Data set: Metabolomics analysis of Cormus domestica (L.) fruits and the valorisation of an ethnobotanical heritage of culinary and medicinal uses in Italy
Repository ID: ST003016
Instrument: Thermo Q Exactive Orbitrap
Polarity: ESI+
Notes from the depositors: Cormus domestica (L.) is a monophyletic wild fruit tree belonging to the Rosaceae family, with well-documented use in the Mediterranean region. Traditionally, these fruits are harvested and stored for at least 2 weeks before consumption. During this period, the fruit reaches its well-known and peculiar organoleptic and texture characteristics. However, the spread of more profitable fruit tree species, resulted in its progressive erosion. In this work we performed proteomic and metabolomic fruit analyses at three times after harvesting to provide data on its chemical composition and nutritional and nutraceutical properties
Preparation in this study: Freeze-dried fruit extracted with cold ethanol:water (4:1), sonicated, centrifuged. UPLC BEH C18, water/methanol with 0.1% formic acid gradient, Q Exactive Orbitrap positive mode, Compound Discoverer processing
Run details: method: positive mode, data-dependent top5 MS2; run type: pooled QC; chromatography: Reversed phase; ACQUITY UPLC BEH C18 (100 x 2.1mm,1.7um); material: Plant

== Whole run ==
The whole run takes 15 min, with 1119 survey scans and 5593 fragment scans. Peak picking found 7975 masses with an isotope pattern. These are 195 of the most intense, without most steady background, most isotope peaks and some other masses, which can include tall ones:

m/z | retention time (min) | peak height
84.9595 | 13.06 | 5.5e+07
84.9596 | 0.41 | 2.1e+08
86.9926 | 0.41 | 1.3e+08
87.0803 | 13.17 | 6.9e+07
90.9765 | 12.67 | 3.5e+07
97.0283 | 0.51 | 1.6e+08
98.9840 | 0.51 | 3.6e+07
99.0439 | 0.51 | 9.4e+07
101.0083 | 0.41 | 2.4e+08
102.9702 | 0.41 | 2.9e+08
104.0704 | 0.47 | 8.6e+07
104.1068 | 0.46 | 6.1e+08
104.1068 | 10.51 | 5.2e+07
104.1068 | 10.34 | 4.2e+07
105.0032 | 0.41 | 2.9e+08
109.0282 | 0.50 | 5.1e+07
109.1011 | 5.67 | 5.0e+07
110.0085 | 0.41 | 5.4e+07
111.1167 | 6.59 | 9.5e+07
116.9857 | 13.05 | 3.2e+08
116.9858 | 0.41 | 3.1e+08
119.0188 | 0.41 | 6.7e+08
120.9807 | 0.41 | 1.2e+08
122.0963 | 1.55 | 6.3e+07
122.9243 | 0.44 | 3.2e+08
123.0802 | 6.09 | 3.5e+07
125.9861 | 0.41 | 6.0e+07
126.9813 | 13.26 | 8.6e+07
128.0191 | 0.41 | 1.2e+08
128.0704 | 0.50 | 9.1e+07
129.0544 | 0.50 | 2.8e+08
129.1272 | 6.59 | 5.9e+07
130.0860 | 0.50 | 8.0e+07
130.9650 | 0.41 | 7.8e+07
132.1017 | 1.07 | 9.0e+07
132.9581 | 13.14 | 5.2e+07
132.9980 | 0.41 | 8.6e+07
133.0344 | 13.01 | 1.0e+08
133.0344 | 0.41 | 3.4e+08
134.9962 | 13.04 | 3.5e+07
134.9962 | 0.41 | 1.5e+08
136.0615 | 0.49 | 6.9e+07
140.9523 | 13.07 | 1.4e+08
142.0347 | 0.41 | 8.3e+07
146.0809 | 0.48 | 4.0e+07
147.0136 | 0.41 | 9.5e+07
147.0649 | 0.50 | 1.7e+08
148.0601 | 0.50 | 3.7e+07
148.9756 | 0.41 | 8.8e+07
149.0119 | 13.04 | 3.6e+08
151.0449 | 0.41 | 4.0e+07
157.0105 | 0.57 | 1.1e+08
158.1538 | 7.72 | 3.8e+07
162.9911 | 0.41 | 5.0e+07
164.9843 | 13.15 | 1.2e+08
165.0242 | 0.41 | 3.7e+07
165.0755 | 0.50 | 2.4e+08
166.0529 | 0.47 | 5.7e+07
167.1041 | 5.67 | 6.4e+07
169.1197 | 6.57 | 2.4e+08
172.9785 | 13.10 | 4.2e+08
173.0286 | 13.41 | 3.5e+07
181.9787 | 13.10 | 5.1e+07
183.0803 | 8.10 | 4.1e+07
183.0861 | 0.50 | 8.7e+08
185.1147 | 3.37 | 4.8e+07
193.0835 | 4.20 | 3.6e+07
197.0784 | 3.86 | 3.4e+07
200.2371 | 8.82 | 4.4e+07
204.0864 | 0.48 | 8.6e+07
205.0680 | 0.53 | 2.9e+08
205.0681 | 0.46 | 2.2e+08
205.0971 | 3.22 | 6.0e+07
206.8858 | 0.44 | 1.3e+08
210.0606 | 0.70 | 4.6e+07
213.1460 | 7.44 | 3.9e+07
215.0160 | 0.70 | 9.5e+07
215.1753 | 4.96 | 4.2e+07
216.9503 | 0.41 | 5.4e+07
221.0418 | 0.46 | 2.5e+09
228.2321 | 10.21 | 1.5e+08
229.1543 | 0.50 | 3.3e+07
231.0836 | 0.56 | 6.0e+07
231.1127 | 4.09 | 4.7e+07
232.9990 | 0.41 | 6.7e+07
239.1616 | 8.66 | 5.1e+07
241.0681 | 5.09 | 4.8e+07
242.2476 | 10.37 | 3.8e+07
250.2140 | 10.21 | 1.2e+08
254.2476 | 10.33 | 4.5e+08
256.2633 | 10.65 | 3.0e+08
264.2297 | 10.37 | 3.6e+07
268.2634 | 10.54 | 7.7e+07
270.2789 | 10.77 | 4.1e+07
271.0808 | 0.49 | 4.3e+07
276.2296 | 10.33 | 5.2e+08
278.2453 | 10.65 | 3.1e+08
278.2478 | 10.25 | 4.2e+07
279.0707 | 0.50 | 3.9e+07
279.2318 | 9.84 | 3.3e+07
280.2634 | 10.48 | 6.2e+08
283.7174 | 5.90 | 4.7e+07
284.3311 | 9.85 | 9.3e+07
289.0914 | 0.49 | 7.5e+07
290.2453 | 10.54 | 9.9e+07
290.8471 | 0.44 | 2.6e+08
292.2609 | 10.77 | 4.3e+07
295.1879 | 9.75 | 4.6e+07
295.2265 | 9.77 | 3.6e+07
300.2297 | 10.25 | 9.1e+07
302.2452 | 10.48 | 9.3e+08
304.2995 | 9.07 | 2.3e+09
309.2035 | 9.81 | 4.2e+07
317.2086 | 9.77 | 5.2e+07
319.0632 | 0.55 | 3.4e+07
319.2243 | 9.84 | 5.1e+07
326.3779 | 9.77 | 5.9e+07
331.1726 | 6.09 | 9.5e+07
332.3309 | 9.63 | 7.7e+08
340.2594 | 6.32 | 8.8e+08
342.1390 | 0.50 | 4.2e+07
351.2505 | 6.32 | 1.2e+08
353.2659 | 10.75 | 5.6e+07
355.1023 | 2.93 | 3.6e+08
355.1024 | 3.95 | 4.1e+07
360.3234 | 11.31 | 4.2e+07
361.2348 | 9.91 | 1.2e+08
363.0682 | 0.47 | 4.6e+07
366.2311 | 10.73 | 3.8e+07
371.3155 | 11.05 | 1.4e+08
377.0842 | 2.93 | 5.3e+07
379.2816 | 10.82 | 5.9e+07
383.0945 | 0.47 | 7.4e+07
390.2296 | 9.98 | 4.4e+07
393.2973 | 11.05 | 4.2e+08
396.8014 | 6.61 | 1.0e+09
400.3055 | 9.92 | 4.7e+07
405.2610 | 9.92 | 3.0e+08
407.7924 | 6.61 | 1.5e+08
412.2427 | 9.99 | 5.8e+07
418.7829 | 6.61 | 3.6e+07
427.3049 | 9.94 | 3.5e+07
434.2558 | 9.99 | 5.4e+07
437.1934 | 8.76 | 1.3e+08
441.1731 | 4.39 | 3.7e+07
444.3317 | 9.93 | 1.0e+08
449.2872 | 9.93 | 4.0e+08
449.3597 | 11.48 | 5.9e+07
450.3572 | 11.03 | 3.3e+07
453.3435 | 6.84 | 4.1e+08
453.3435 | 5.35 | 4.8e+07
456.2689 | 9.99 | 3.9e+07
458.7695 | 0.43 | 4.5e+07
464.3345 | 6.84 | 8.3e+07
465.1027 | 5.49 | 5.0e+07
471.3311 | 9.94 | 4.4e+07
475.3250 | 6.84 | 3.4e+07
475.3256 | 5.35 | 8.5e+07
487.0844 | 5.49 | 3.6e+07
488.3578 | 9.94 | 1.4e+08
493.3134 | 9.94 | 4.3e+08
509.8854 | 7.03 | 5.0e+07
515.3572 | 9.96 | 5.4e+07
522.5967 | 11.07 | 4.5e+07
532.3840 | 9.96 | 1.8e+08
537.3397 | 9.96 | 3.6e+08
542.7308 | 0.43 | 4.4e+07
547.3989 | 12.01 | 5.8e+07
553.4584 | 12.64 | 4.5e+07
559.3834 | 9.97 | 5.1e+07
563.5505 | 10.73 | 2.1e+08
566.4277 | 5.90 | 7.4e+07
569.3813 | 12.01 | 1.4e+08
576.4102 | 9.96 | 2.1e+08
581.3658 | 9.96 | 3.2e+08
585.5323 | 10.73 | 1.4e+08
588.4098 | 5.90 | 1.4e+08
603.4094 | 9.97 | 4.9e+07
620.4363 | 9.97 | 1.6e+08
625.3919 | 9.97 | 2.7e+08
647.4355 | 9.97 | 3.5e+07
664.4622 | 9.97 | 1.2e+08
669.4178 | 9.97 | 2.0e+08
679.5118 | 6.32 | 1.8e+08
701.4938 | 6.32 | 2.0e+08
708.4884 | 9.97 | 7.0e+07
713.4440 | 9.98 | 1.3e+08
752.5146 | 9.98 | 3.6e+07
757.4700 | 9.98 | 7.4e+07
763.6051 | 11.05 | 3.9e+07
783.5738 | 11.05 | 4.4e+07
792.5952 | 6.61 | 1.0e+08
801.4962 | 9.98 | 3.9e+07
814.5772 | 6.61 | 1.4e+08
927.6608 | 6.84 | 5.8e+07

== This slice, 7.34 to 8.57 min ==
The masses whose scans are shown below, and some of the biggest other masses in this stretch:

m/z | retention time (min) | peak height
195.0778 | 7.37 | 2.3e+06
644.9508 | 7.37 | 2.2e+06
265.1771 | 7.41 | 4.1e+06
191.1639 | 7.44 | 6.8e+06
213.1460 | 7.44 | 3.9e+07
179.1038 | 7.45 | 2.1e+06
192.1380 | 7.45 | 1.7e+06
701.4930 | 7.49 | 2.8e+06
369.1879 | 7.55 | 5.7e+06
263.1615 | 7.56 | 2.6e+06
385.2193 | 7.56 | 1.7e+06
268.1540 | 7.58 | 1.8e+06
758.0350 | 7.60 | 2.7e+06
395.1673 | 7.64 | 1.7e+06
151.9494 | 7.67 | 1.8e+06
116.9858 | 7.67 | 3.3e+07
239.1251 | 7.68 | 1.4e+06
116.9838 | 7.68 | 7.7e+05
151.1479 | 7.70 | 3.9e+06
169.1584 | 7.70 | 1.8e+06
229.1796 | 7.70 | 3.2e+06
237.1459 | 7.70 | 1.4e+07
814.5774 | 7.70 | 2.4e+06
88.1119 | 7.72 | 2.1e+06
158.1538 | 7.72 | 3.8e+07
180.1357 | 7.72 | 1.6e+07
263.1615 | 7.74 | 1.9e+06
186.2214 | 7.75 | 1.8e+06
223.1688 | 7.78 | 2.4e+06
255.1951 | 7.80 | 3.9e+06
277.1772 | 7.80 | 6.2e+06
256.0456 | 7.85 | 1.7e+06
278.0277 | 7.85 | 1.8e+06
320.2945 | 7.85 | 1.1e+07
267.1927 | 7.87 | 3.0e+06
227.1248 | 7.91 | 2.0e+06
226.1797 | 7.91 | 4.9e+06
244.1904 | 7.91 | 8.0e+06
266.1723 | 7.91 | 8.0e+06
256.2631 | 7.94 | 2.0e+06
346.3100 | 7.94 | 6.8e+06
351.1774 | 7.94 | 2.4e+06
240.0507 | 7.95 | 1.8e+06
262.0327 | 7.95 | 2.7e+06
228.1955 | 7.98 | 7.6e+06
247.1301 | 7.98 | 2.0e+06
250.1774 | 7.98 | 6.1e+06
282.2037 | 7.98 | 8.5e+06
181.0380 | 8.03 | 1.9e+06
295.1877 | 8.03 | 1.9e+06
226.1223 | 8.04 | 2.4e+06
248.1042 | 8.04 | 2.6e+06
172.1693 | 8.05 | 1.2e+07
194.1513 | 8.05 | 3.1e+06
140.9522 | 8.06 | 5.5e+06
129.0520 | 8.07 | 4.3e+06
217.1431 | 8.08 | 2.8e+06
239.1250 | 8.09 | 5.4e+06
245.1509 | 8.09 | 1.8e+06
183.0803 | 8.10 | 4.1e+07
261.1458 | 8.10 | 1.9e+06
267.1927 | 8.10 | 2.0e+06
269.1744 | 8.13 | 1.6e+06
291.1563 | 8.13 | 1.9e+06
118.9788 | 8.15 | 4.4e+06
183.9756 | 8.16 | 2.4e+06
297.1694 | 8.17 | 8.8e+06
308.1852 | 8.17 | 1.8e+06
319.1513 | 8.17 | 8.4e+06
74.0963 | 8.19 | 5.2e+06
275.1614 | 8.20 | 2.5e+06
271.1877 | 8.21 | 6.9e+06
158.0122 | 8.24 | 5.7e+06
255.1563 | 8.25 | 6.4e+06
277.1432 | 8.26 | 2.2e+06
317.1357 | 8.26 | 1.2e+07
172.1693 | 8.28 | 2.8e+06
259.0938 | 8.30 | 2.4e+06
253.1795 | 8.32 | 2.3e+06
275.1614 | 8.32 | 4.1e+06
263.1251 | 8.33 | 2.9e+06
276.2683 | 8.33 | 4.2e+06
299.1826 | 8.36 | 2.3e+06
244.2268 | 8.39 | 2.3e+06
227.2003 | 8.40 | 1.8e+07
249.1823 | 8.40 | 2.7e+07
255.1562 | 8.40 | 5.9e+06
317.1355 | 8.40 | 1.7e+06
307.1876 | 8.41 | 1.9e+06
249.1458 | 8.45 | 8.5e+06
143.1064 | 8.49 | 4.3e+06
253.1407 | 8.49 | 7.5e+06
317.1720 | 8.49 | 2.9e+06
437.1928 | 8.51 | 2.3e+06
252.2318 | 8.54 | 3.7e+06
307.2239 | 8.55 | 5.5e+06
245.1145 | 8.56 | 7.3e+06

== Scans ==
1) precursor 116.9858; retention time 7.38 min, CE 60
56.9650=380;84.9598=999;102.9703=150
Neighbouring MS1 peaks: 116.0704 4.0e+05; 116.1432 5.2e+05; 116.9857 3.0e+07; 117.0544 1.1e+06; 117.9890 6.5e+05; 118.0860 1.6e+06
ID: Reads as inorganic or metal-containing ion. Estimated probability 0.80.

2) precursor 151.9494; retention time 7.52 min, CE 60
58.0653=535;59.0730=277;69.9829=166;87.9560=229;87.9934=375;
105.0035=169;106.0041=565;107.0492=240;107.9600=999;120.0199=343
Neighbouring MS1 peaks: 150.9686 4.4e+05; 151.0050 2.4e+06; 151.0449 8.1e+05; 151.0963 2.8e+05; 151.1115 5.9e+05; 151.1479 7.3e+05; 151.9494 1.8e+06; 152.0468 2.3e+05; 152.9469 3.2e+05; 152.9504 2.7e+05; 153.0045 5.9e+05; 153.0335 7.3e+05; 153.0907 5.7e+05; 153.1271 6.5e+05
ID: Precursor loses CO2 to 107.9600.

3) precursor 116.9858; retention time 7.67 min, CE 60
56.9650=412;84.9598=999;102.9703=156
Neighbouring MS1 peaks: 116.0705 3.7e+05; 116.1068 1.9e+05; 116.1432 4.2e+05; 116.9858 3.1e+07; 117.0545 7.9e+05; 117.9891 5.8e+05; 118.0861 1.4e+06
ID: Reads as inorganic or metal-containing ion. Estimated probability 0.80.

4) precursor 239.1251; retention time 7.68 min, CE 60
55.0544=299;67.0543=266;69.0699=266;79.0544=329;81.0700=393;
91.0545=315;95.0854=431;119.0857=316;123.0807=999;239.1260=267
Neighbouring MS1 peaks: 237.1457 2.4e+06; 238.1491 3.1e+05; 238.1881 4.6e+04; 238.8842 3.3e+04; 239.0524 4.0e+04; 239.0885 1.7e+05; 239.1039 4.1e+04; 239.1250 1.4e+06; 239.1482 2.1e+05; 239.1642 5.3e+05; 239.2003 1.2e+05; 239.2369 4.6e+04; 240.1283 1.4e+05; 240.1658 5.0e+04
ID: Likely formula C11H20O4 ([M+Na]+, ion C11H20NaO4+). Estimated probability 0.81.
Peaks:
m/z 55.0544 C4H7+ (C7H13NaO4 lost)
m/z 67.0543 C5H7+ (C6H13NaO4 lost)
m/z 69.0699 C5H9+ (C6H11NaO4 lost)
m/z 79.0544 C6H7+
m/z 81.0700 C6H9+ (C5H11NaO4 lost)
m/z 91.0545 C7H7+
m/z 95.0854 C7H11+ (C4H9NaO4 lost)
m/z 119.0857 C9H11+
m/z 123.0807 C8H11O+
m/z 239.1260 precursor
Chance of each structure for C11H20O4 [M+Na]+:
Undecanedioic acid, O=C(O)CCCCCCCCCC(=O)O, p=11%
something else, p=89%

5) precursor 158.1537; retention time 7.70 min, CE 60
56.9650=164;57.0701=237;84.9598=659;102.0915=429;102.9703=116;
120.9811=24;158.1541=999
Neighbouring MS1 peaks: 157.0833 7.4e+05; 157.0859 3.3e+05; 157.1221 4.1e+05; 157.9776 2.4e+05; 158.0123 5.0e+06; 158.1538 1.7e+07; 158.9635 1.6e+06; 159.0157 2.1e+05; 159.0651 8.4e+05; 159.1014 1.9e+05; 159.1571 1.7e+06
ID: Ion formula probably C9H20NO+.

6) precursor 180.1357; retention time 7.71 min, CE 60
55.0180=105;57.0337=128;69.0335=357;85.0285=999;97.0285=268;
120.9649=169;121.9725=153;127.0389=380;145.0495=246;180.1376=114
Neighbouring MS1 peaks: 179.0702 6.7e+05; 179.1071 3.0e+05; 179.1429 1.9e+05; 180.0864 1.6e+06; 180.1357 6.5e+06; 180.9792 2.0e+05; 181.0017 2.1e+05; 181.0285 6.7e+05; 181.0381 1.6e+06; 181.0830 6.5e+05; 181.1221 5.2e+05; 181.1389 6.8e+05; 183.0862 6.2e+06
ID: By mass alone: 57.0337 C3H5O+.

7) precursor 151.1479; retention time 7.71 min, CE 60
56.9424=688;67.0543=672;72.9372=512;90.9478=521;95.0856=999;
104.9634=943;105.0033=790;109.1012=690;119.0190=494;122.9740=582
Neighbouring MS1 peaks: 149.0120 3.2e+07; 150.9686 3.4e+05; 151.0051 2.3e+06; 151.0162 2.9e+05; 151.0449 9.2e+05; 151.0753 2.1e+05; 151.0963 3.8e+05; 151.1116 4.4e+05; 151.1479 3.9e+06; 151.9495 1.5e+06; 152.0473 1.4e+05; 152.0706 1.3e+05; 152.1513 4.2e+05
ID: Ion formula probably C11H19+. Much of the strong signal is not assigned to this ion. The spectrum may be mixed.

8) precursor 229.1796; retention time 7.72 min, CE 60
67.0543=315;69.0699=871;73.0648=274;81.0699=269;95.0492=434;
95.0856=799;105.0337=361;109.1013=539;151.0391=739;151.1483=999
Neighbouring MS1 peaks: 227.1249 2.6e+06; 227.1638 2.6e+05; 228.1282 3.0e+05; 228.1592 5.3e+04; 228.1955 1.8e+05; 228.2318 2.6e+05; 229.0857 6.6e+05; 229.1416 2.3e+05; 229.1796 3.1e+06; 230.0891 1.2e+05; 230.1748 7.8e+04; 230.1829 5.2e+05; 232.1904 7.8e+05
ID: Likely formula C13H24O3 ([M+H]+, ion C13H25O3+). Estimated probability 0.74.
Peaks:
m/z 67.0543 C5H7+ (C8H18O3 lost)
m/z 69.0699 C5H9+ (C8H16O3 lost)
m/z 73.0648 C4H9O+ (C9H16O2 lost)
m/z 81.0699 C6H9+ (C7H16O3 lost)
m/z 95.0492 C6H7O+
m/z 95.0856 C7H11+ (C6H14O3 lost)
m/z 109.1013 C8H13+ (C5H12O3 lost)
m/z 151.1483 C11H19+ (C2H6O3 lost)

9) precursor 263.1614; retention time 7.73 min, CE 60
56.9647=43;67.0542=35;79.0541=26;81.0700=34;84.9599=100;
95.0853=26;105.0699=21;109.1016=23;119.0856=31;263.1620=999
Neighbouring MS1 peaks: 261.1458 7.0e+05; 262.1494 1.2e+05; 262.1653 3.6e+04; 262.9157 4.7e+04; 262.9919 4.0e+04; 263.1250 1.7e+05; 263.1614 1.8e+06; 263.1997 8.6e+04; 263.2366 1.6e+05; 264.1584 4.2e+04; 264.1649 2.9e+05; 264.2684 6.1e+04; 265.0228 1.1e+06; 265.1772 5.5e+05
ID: Ion formula probably C14H24NaO3+. Another ion of the same compound would help confirm this. Estimated probability 0.85.
Peaks:
m/z 67.0542 C5H7+ (C9H17NaO3 lost)
m/z 79.0541 C6H7+ (C8H17NaO3 lost)
m/z 81.0700 C6H9+ (C8H15NaO3 lost)
m/z 95.0853 C7H11+ (C7H13NaO3 lost)
m/z 105.0699 C8H9+
m/z 109.1016 C8H13+ (C6H11NaO3 lost)
m/z 119.0856 C9H11+
m/z 263.1620 precursor

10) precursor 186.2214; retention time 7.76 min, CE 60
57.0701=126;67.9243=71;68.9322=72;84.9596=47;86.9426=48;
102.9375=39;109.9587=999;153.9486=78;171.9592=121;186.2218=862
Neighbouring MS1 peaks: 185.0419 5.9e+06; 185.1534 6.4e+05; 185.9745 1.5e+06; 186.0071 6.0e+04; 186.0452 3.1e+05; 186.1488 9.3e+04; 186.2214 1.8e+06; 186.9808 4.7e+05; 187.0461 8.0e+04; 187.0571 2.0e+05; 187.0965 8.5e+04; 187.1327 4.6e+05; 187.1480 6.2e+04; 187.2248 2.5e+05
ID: Ion formula probably C12H28N+. Much of the strong signal is not assigned to this ion. The spectrum may be mixed.

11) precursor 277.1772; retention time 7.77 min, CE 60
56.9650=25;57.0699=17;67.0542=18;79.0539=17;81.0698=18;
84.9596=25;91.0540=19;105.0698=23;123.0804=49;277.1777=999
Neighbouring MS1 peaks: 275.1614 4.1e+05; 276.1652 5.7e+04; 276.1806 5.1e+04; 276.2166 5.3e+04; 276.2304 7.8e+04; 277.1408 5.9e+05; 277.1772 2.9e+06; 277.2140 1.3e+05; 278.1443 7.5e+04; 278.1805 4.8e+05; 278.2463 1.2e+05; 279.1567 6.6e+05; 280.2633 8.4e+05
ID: Likely formula C15H26O3 ([M+Na]+, ion C15H26NaO3+). Another ion of the same compound would help confirm this. Estimated probability 0.87.
Peaks:
m/z 57.0699 C4H9+
m/z 67.0542 C5H7+
m/z 79.0539 C6H7+ (C9H19NaO3 lost)
m/z 81.0698 C6H9+ (C9H17NaO3 lost)
m/z 91.0540 C7H7+
m/z 105.0698 C8H9+
m/z 123.0804 C8H11O+ (C7H15NaO2 lost)
m/z 277.1777 precursor

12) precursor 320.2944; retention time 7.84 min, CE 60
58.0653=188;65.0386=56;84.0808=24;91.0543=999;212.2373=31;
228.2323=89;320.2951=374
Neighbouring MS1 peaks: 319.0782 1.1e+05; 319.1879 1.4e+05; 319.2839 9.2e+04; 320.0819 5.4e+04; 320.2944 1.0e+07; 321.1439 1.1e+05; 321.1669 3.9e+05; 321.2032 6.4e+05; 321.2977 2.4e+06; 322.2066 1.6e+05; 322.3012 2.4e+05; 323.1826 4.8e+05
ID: Likely formula C21H38NO ([M]+, ion C21H38NO+). Estimated probability 0.96.
Peaks:
m/z 58.0653 C3H8N+
m/z 65.0386 C5H5+
m/z 91.0543 C7H7+
m/z 228.2323 C14H30NO+ (C7H8 lost)
m/z 320.2951 precursor

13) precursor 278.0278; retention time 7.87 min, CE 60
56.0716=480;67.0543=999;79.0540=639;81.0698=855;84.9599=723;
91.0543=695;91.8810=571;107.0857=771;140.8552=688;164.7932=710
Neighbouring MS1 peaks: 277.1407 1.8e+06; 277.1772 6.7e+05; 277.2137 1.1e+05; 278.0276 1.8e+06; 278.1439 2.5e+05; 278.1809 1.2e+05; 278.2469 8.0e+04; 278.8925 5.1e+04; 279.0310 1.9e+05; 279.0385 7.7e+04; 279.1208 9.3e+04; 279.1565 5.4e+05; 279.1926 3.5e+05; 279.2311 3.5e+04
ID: Likely formula C11H13NO2S2 ([M+Na]+, ion C11H13NNaO2S2+). Another ion of the same compound would help confirm this. Estimated probability 0.93.
Peaks:
m/z 67.0543 C5H7+
m/z 79.0540 C6H7+ (C5H6NNaO2S2 lost)
m/z 81.0698 C6H9+ (C5H4NNaO2S2 lost)
m/z 91.0543 C7H7+ (C4H6NNaO2S2 lost)
m/z 107.0857 C8H11+ (C3H2NNaO2S2 lost)

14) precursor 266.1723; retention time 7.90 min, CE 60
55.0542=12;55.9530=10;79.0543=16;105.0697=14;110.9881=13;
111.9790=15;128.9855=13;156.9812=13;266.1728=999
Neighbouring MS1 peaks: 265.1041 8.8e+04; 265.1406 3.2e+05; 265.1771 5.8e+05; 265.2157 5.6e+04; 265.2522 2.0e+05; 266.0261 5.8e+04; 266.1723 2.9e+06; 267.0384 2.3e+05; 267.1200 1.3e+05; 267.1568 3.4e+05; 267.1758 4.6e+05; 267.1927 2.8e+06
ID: Ion formula C13H25NNaO3+; adduct and structure open. Another ion of the same compound would help confirm this.

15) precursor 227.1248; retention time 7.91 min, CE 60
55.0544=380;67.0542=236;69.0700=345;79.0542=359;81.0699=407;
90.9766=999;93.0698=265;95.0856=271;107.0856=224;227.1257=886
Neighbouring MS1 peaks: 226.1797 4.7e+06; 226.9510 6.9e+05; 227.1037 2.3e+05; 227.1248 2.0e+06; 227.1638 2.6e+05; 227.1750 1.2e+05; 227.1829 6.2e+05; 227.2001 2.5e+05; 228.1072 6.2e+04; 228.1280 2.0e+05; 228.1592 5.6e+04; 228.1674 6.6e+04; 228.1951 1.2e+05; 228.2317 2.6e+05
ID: Ion formula probably C10H20NaO4+. This spectrum alone may not be enough to confirm it. Estimated probability 0.77. The spectrum may be mixed.
Peaks:
m/z 55.0544 C4H7+ (C6H13NaO4 lost)
m/z 67.0542 C5H7+
m/z 69.0700 C5H9+ (C5H11NaO4 lost)
m/z 79.0542 C6H7+
m/z 81.0699 C6H9+
m/z 93.0698 C7H9+
m/z 95.0856 C7H11+
m/z 107.0856 C8H11+
m/z 227.1257 precursor

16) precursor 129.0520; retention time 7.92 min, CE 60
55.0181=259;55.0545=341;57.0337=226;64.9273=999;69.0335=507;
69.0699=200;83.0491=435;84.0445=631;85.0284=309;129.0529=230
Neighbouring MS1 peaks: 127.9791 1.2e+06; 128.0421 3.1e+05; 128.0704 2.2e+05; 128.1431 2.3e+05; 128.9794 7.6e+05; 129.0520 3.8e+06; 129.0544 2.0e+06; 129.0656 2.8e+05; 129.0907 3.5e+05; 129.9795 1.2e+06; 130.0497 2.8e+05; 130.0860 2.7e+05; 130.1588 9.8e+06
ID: Likely formula C4H10O3 ([M+Na]+, ion C4H10NaO3+). The spectrum may be mixed.

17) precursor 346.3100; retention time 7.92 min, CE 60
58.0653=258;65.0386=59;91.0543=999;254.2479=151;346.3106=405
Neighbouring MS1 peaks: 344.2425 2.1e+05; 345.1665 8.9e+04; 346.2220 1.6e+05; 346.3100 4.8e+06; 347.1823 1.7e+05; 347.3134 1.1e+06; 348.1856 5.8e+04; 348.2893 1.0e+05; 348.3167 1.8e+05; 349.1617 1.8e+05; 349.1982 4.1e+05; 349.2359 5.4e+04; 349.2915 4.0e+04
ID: Tentatively CC(=O)CCCCCCCCCCCC[N+](C)(C)Cc1ccccc1 or a related isomer (C23H40NO, [M]+). Estimated probability 0.62.
Peaks:
m/z 58.0653 C3H8N+
m/z 65.0386 C5H5+
m/z 91.0543 C7H7+
m/z 254.2479 C16H32NO+ (C7H8 lost)
m/z 346.3106 precursor

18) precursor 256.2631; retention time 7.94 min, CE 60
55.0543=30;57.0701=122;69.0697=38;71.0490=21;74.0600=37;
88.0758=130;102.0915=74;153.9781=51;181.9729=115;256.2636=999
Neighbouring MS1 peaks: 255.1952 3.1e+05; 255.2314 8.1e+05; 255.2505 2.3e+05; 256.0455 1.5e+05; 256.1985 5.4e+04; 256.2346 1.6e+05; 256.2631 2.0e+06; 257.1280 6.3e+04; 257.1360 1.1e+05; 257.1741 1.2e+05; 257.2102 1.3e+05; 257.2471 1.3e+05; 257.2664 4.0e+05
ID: Tentatively Palmitamide, CCCCCCCCCCCCCCCC(N)=O or a related isomer (C16H33NO, [M+H]+). Estimated probability 0.51. Class: Fatty Acyls.
Peaks:
m/z 55.0543 C4H7+
m/z 57.0701 C4H9+ (C12H25NO lost)
m/z 69.0697 C5H9+ (C11H25NO lost)
m/z 71.0490 C4H7O+ (C12H27N lost)
m/z 74.0600 C3H8NO+ (C13H26 lost)
m/z 88.0758 C4H10NO+ (C12H24 lost)
m/z 102.0915 C5H12NO+ (C11H22 lost)
m/z 256.2636 precursor

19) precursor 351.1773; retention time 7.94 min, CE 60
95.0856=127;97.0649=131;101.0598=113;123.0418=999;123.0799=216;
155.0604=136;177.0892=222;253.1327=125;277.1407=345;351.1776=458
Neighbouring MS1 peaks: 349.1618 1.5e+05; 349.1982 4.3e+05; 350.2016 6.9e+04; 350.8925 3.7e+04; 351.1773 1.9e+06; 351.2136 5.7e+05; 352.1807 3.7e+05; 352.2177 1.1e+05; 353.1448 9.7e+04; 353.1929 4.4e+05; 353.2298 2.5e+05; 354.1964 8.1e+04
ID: Ion formula probably C17H28NaO6+. This spectrum alone may not be enough to confirm it. Estimated probability 0.69.
Peaks:
m/z 95.0856 C7H11+
m/z 97.0649 C6H9O+
m/z 101.0598 C5H9O2+
m/z 123.0418 C5H8NaO2+
m/z 123.0799 C8H11O+
m/z 177.0892 C9H14NaO2+ (C8H14O4 lost)
m/z 277.1407 C14H22NaO4+ (C3H6O2 lost)
m/z 351.1776 precursor

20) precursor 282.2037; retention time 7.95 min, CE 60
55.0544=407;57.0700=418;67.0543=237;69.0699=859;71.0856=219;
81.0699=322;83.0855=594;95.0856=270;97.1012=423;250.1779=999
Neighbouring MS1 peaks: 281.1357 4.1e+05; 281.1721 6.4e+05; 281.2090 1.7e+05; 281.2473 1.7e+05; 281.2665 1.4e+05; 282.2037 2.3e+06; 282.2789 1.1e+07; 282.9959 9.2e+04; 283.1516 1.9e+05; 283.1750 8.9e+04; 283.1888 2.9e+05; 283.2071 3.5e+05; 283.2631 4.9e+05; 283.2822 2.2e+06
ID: Precursor loses CH4O to 250.1779. By mass alone: 97.1012 C7H13+, 83.0855 C6H11+, 81.0699 C6H9+, 71.0856 C5H11+, 69.0699 C5H9+, 67.0543 C5H7+, 57.0700 C4H9+, 55.0544 C4H7+. The spectrum may be mixed.

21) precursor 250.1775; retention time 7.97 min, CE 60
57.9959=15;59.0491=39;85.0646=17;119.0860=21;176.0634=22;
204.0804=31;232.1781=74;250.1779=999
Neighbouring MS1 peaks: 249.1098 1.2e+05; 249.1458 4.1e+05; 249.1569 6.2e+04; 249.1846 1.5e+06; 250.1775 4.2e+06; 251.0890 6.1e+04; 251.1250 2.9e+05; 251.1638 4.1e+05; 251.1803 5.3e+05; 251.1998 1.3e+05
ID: Ion formula C13H25NNaO2+; adduct and structure open. Another ion of the same compound would help confirm this.

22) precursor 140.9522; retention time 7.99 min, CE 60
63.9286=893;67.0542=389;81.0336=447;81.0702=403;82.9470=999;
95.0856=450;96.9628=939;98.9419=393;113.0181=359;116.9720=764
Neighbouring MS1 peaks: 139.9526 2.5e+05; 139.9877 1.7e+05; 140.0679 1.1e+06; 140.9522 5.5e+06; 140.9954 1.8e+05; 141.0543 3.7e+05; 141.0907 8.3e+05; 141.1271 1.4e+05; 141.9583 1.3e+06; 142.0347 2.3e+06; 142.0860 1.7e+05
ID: Precursor loses C2H2O to 98.9419, CO2 to 96.9628.

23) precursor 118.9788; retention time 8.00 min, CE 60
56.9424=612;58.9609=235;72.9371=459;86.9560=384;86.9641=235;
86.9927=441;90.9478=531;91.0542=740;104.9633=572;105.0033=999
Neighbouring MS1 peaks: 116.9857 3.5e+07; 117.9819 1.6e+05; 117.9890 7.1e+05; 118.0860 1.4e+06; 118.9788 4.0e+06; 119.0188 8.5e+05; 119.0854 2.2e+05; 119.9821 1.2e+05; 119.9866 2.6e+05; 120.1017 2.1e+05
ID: Reads as inorganic or metal-containing ion. Estimated probability 0.80.

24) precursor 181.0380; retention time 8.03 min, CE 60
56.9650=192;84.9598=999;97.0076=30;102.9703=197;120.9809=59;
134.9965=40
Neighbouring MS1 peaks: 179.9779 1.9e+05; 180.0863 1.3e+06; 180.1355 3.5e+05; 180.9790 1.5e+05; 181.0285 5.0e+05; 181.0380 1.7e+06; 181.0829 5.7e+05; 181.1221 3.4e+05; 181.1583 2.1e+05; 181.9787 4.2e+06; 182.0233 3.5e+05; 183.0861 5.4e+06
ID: Reads as inorganic or metal-containing ion. Estimated probability 0.80. The spectrum may be mixed.

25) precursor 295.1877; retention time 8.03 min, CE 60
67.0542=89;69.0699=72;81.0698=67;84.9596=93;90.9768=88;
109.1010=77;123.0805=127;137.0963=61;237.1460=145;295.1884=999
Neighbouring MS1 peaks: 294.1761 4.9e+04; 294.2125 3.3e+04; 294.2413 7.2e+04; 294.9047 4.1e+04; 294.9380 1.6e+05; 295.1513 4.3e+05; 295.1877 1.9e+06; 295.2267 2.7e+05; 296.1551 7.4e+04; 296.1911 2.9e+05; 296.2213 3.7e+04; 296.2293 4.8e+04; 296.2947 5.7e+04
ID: By mass alone: 109.1010 C8H13+, 81.0698 C6H9+, 69.0699 C5H9+, 67.0542 C5H7+.

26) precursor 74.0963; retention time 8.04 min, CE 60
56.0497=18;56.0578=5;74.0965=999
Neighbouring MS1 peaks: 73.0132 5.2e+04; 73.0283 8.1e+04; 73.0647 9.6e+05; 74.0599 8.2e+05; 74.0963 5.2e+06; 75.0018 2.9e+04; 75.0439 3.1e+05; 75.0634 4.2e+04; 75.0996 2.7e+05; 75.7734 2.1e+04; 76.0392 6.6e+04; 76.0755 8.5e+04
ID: Ion formula C4H12N+; adduct and structure open. May be an in-source fragment.

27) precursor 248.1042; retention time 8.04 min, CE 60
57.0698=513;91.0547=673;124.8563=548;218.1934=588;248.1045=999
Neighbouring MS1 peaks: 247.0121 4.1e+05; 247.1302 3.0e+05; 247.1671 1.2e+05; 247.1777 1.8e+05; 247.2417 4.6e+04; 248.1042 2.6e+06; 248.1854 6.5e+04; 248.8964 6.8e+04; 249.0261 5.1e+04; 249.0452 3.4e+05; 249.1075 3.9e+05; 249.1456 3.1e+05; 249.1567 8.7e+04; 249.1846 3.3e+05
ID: Likely formula C15H15NO ([M+Na]+, ion C15H15NNaO+). Another ion of the same compound would help confirm this. Estimated probability 0.92.
Peaks:
m/z 57.0698 C4H9+ (C11H6NNaO lost)
m/z 91.0547 C7H7+ (C8H8NNaO lost)
m/z 248.1045 precursor

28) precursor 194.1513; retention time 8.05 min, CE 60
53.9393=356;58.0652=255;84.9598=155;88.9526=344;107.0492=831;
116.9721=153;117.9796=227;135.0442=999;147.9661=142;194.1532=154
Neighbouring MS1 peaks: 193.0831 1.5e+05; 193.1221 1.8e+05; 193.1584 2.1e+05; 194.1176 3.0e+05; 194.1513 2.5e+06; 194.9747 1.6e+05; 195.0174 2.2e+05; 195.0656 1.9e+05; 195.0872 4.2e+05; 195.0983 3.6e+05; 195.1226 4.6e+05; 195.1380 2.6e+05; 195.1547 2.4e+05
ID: Ion formula C10H21NNaO+; adduct and structure open. Another ion of the same compound would help confirm this. Much of the strong signal is not assigned to this ion.

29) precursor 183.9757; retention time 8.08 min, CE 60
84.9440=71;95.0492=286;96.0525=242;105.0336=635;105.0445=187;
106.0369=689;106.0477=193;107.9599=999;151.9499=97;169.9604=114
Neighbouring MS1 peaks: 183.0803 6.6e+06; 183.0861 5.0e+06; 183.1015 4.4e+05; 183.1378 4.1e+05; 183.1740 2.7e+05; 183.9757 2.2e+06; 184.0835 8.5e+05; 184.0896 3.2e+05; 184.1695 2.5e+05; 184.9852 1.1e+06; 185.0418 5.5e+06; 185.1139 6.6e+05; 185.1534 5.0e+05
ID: Reads as inorganic or metal-containing ion. This scan alone may not settle the call. Estimated probability 0.78.

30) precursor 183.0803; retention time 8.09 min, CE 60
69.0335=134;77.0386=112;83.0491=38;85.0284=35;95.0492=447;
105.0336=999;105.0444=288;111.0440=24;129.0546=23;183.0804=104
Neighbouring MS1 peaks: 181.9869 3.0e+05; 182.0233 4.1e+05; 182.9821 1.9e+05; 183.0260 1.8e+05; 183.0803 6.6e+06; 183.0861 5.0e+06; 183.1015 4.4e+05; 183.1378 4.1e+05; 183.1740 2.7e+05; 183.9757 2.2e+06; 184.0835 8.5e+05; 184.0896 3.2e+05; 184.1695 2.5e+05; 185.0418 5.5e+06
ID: [M+H]+ of C13H10O, probably Benzophenone, O=C(c1ccccc1)c1ccccc1. Estimated probability 0.71. The spectrum may be mixed.
Peaks:
m/z 69.0335 C4H5O+ (C9H6 lost)
m/z 77.0386 C6H5+ phenyl
m/z 95.0492 C6H7O+ (C7H4 lost)
m/z 105.0336 C7H5O+ benzoyl
m/z 183.0804 precursor
Chance of each structure for C13H10O [M+H]+:
Benzophenone, O=C(c1ccccc1)c1ccccc1, p=71%
C=C1C=CC=C1C(=O)c1ccccc1 (in silico), p=3%
something else, p=26%

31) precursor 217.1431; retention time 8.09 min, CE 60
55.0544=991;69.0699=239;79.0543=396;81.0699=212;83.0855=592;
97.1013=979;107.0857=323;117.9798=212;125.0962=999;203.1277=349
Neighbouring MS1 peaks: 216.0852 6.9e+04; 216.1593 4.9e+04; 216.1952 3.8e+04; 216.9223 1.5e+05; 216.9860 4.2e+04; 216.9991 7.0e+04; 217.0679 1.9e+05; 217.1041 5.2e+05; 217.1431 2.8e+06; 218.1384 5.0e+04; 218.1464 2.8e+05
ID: A weak lead: MG 8:0;O, C11H22O5, [M+H-H2O]+. Estimated probability 0.90.
Peaks:
m/z 55.0544 C4H7+ (C7H14O4 lost)
m/z 69.0699 C5H9+ (C6H12O4 lost)
m/z 79.0543 C6H7+
m/z 81.0699 C6H9+ (C5H12O4 lost)
m/z 83.0855 C6H11+ (C5H10O4 lost)
m/z 97.1013 C7H13+ (C4H8O4 lost)
m/z 107.0857 C8H11+
m/z 125.0962 C8H13O+ (C3H8O3 lost)
m/z 203.1277 C10H19O4+ (CH2 lost)

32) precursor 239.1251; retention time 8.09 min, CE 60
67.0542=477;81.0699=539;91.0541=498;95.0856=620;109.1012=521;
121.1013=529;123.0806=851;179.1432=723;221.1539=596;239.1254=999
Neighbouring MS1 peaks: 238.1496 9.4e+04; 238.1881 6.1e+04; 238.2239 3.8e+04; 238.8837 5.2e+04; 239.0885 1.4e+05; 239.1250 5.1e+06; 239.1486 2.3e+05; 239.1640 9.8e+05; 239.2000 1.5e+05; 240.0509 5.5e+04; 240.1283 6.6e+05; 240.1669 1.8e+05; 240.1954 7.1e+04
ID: Likely formula C11H20O4 ([M+Na]+, ion C11H20NaO4+). Estimated probability 0.81.
Peaks:
m/z 67.0542 C5H7+ (C6H13NaO4 lost)
m/z 81.0699 C6H9+ (C5H11NaO4 lost)
m/z 91.0541 C7H7+
m/z 95.0856 C7H11+ (C4H9NaO4 lost)
m/z 109.1012 C8H13+ (C3H7NaO4 lost)
m/z 121.1013 C9H13+
m/z 123.0806 C8H11O+
m/z 239.1254 precursor
Chance of each structure for C11H20O4 [M+Na]+:
Undecanedioic acid, O=C(O)CCCCCCCCCC(=O)O, p=11%
something else, p=89%

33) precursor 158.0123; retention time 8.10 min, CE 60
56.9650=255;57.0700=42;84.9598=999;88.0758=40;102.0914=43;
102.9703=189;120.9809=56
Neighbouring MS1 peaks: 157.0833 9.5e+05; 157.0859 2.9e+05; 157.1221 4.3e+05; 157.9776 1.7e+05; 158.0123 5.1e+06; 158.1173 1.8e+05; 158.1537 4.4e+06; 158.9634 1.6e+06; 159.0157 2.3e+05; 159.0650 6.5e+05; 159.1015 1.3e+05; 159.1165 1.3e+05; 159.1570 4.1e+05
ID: Reads as inorganic or metal-containing ion. Estimated probability 0.80. The spectrum may be mixed.

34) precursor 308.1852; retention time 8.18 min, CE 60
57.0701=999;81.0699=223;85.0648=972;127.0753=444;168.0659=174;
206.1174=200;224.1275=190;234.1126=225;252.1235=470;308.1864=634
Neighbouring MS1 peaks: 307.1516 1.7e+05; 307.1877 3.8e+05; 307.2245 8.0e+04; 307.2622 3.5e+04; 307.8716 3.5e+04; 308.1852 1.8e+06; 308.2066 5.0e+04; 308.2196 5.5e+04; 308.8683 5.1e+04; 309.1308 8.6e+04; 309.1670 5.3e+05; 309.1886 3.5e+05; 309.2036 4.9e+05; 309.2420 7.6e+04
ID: Likely formula C17H25NO4 ([M+H]+, ion C17H26NO4+). Estimated probability 0.94.
Peaks:
m/z 57.0701 C4H9+
m/z 81.0699 C6H9+
m/z 85.0648 C5H9O+
m/z 127.0753 C7H11O2+ (C10H15NO2 lost)
m/z 168.0659 C8H10NO3+ (C9H16O lost)
m/z 206.1174 C12H16NO2+ (C5H10O2 lost)
m/z 224.1275 C12H18NO3+ (C5H8O lost)
m/z 234.1126 C13H16NO3+ (C4H10O lost)
m/z 252.1235 C13H18NO4+ (C4H8 lost)
m/z 308.1864 precursor

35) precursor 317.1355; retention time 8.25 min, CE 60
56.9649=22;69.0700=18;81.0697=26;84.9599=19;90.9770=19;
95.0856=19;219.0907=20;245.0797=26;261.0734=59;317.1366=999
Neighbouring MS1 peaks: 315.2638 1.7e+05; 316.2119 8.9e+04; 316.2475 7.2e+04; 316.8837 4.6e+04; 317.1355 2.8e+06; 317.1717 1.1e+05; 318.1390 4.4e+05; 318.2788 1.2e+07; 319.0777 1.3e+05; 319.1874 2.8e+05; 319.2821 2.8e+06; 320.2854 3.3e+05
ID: Likely formula C16H22O5 ([M+Na]+, ion C16H22NaO5+). Estimated probability 0.76.
Peaks:
m/z 69.0700 C5H9+
m/z 81.0697 C6H9+
m/z 95.0856 C7H11+
m/z 261.0734 C12H14NaO5+ (C4H8 lost)
m/z 317.1366 precursor

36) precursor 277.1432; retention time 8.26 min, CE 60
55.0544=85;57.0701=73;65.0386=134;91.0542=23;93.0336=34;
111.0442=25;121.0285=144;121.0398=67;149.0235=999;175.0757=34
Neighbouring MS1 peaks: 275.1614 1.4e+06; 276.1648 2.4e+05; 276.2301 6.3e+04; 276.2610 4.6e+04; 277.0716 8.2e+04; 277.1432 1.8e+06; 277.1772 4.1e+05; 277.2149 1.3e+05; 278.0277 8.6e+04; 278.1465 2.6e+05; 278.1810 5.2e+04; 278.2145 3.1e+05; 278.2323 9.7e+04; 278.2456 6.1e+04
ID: Ion formula C16H21O4+; adduct and structure open. Estimated probability 1.00.
Peaks:
m/z 55.0544 C4H7+
m/z 57.0701 C4H9+
m/z 65.0386 C5H5+
m/z 121.0285 C7H5O2+ (C9H16O2 lost)
m/z 149.0235 C8H5O3+ (C8H16O lost)
Chance of each structure for C16H20O4 [M+H]+:
Phthalic acid, isobutyl 2-methylallyl ester, C=C(C)COC(=O)c1ccccc1C(=O)OCC(C)C, p=9%
C=C(C)COC(=O)c1ccccc1C(=O)OCCCC (in silico), p=4%
something else, p=87%

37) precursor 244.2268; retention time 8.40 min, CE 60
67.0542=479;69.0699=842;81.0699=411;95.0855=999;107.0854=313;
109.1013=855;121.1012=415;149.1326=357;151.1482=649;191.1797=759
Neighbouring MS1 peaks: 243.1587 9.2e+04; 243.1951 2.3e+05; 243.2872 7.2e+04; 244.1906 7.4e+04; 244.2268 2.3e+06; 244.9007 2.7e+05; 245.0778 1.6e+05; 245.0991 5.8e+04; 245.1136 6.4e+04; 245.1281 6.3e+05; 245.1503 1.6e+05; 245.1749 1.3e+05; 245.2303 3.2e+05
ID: Ion formula C14H30NO2+; adduct and structure open. Estimated probability 1.00.
Peaks:
m/z 67.0542 C5H7+
m/z 69.0699 C5H9+ (C9H21NO2 lost)
m/z 81.0699 C6H9+
m/z 95.0855 C7H11+
m/z 107.0854 C8H11+
m/z 109.1013 C8H13+
m/z 121.1012 C9H13+
m/z 149.1326 C11H17+
m/z 151.1482 C11H19+
m/z 191.1797 C14H23+ (2 H2O + NH3 lost)

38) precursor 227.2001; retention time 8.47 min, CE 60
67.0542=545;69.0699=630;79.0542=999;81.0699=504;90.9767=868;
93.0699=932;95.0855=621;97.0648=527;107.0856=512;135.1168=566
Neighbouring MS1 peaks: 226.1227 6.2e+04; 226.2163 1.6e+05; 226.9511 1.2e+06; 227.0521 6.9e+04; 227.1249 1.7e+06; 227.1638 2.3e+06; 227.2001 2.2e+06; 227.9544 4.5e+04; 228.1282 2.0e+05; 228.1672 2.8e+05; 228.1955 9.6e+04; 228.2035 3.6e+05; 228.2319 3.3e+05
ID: Likely formula C14H26O2 ([M+H]+, ion C14H27O2+). Estimated probability 0.91. Class: Fatty Acyls.
Peaks:
m/z 67.0542 C5H7+ (C9H20O2 lost)
m/z 69.0699 C5H9+ (C9H18O2 lost)
m/z 79.0542 C6H7+
m/z 81.0699 C6H9+ (C8H18O2 lost)
m/z 93.0699 C7H9+
m/z 95.0855 C7H11+ (C7H16O2 lost)
m/z 97.0648 C6H9O+ (C8H18O lost)
m/z 107.0856 C8H11+

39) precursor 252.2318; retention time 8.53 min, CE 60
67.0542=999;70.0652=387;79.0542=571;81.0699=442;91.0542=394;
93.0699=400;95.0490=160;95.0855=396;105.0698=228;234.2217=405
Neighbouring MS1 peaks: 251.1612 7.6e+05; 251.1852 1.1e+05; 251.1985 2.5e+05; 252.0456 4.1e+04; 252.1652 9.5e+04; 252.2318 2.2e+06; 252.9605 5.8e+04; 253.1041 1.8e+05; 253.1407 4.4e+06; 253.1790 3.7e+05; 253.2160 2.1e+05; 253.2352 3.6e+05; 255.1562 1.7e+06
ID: Likely formula C16H29NO ([M+H]+, ion C16H30NO+). Estimated probability 0.86.
Peaks:
m/z 67.0542 C5H7+ (C11H23NO lost)
m/z 70.0652 C4H8N+ (C12H22O lost)
m/z 79.0542 C6H7+ (C10H23NO lost)
m/z 81.0699 C6H9+ (C10H21NO lost)
m/z 91.0542 C7H7+
m/z 93.0699 C7H9+ (C9H21NO lost)
m/z 95.0490 C6H7O+ (C10H23N lost)
m/z 95.0855 C7H11+ (C9H19NO lost)
m/z 105.0698 C8H9+
m/z 234.2217 C16H28N+ (H2O lost)

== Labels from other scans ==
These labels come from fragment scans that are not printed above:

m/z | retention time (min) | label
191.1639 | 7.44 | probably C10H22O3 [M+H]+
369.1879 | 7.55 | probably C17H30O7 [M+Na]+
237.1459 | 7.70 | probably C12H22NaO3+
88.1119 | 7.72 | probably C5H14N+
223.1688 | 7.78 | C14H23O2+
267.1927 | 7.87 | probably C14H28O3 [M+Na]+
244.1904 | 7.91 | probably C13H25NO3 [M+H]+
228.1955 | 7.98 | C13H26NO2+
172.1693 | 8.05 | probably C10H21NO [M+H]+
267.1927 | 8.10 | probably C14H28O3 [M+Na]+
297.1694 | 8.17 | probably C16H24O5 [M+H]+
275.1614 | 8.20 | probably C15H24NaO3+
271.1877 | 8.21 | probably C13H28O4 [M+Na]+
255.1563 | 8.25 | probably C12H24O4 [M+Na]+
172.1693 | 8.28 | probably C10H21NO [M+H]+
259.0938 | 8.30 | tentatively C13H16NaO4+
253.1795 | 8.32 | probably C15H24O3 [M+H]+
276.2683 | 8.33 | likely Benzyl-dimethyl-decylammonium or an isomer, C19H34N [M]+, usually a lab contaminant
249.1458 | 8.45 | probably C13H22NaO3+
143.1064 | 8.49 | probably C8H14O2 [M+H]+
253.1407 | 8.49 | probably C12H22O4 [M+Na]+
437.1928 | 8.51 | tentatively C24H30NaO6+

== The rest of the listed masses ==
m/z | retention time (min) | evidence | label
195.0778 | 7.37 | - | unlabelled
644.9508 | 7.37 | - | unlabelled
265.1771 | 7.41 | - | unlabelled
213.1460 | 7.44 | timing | probably [M+Na]+ of the molecule that gives 191.1639 (C10H22O3)
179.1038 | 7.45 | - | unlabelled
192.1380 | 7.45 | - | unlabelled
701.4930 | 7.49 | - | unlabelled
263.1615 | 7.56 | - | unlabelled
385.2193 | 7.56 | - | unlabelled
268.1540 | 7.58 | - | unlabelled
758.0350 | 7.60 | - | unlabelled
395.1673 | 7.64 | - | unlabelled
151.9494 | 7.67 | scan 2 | unlabelled
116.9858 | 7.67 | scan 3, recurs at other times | probably an inorganic or metal-containing ion (perhaps background, or a peak's tail)
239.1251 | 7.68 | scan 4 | probably C11H20O4 [M+Na]+
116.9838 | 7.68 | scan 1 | probably an inorganic or metal-containing ion
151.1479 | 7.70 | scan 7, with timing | C11H19+, probably an in-source fragment of the molecule that gives 229.1796 (C13H24O3)
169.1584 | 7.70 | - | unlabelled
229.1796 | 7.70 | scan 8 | probably C13H24O3 [M+H]+
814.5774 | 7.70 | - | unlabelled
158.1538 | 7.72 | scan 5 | tentatively C9H20NO+
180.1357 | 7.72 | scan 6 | unlabelled
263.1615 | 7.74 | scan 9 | tentatively C14H24NaO3+
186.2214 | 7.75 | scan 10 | tentatively C12H28N+ (the spectrum may be mixed)
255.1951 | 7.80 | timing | probably [M+H]+ of the molecule that gives 277.1772 (C15H26O3)
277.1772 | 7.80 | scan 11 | probably C15H26O3 [M+Na]+
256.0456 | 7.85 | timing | probably [M+H]+ of the molecule that gives 278.0277 (C11H13NO2S2)
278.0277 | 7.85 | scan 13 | probably C11H13NO2S2 [M+Na]+
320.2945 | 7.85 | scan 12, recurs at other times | probably C21H38NO [M]+ (perhaps background, or a peak's tail)
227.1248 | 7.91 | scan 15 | tentatively C10H20NaO4+ (the spectrum may be mixed)
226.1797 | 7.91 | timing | probably [M+H-H2O]+ of the molecule that gives 244.1904 (C13H25NO3)
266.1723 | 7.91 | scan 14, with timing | probably [M+Na]+ of the molecule that gives 244.1904 (C13H25NO3)
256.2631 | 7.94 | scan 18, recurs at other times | tentatively Palmitamide or an isomer, C16H33NO [M+H]+, usually a lab contaminant (perhaps background, or a peak's tail)
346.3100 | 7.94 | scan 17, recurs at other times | tentatively CC(=O)CCCCCCCCCCCC[N+](C)(C)Cc1ccccc1 or an isomer, C23H40NO [M]+, usually a lab contaminant (perhaps background, or a peak's tail)
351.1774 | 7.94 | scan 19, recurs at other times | tentatively C17H28NaO6+ (perhaps background, or a peak's tail)
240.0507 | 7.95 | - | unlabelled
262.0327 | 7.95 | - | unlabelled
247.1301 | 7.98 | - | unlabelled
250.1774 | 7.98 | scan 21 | probably C13H25NNaO2+
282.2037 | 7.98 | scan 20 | unlabelled
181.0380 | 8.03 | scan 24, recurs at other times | probably an inorganic or metal-containing ion (perhaps background, or a peak's tail)
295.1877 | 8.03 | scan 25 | unlabelled
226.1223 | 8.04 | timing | probably [M+H]+ of the molecule that gives 248.1042 (C15H15NO)
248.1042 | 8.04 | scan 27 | probably C15H15NO [M+Na]+
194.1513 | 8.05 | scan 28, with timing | probably [M+Na]+ of the molecule that gives 172.1693 (C10H21NO)
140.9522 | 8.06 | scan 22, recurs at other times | unlabelled (perhaps background, or a peak's tail)
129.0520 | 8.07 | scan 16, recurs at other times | probably C4H10O3 [M+Na]+ (the spectrum may be mixed) (perhaps background, or a peak's tail)
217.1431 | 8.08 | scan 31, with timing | tentatively MG 8:0;O, C11H22O5 [M+H-H2O]+, though it may just be [M+H]+ of the molecule that gives 239.1250 (C11H20O4)
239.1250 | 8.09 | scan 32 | probably C11H20O4 [M+Na]+
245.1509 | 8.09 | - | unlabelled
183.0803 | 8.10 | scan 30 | likely Benzophenone, C13H10O [M+H]+ (the spectrum may be mixed), usually a lab contaminant
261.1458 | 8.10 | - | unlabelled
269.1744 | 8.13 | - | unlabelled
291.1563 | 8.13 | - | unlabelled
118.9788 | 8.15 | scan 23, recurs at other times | probably an inorganic or metal-containing ion (perhaps background, or a peak's tail)
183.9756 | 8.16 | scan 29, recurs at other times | probably an inorganic or metal-containing ion (perhaps background, or a peak's tail)
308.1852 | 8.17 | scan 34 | probably C17H25NO4 [M+H]+
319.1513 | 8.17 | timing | probably [M+Na]+ of the molecule that gives 297.1694 (C16H24O5)
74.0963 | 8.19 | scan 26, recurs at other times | probably C4H12N+ (perhaps background, or a peak's tail)
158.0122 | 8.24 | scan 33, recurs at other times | probably an inorganic or metal-containing ion (perhaps background, or a peak's tail)
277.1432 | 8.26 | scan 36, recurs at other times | C16H21O4+ (perhaps background, or a peak's tail)
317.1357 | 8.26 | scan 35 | probably C16H22O5 [M+Na]+
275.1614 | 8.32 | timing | probably [M+Na]+ of the molecule that gives 253.1795 (C15H24O3)
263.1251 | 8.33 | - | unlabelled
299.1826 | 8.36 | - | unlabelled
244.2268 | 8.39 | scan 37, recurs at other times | C14H30NO2+ (perhaps background, or a peak's tail)
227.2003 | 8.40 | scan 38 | probably C14H26O2 [M+H]+
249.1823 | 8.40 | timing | probably [M+Na]+ of the molecule that gives 227.2003 (C14H26O2)
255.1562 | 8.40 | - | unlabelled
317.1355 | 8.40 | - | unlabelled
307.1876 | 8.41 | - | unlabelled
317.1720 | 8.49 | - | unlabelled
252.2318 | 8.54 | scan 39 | probably C16H29NO [M+H]+
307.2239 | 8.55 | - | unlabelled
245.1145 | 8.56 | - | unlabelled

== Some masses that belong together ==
- At 7.44 min, 2 masses probably come from one molecule, C10H22O3: 191.1639 [M+H]+ and 213.1460 [M+Na]+.
- At 7.70 min, 2 masses probably come from one molecule, C13H24O3: 229.1796 [M+H]+ and 151.1479 fragment.
- At 7.80 min, 2 masses probably come from one molecule, C15H26O3: 277.1772 [M+Na]+ and 255.1951 [M+H]+.
- At 7.85 min, 2 masses probably come from one molecule, C11H13NO2S2: 278.0277 [M+Na]+ and 256.0456 [M+H]+.
- At 7.91 min, 3 masses probably come from one molecule, C13H25NO3: 244.1904 [M+H]+, 266.1723 [M+Na]+ and 226.1797 [M+H-H2O]+.
- At 8.04 min, 2 masses probably come from one molecule, C15H15NO: 248.1042 [M+Na]+ and 226.1223 [M+H]+.
- At 8.05 min, 2 masses probably come from one molecule, C10H21NO: 172.1693 [M+H]+ and 194.1513 [M+Na]+.
- At 8.17 min, 2 masses probably come from one molecule, C16H24O5: 297.1694 [M+H]+ and 319.1513 [M+Na]+.
- At 8.32 min, 2 masses probably come from one molecule, C15H24O3: 253.1795 [M+H]+ and 275.1614 [M+Na]+.
- At 8.40 min, 2 masses probably come from one molecule, C14H26O2: 227.2003 [M+H]+ and 249.1823 [M+Na]+.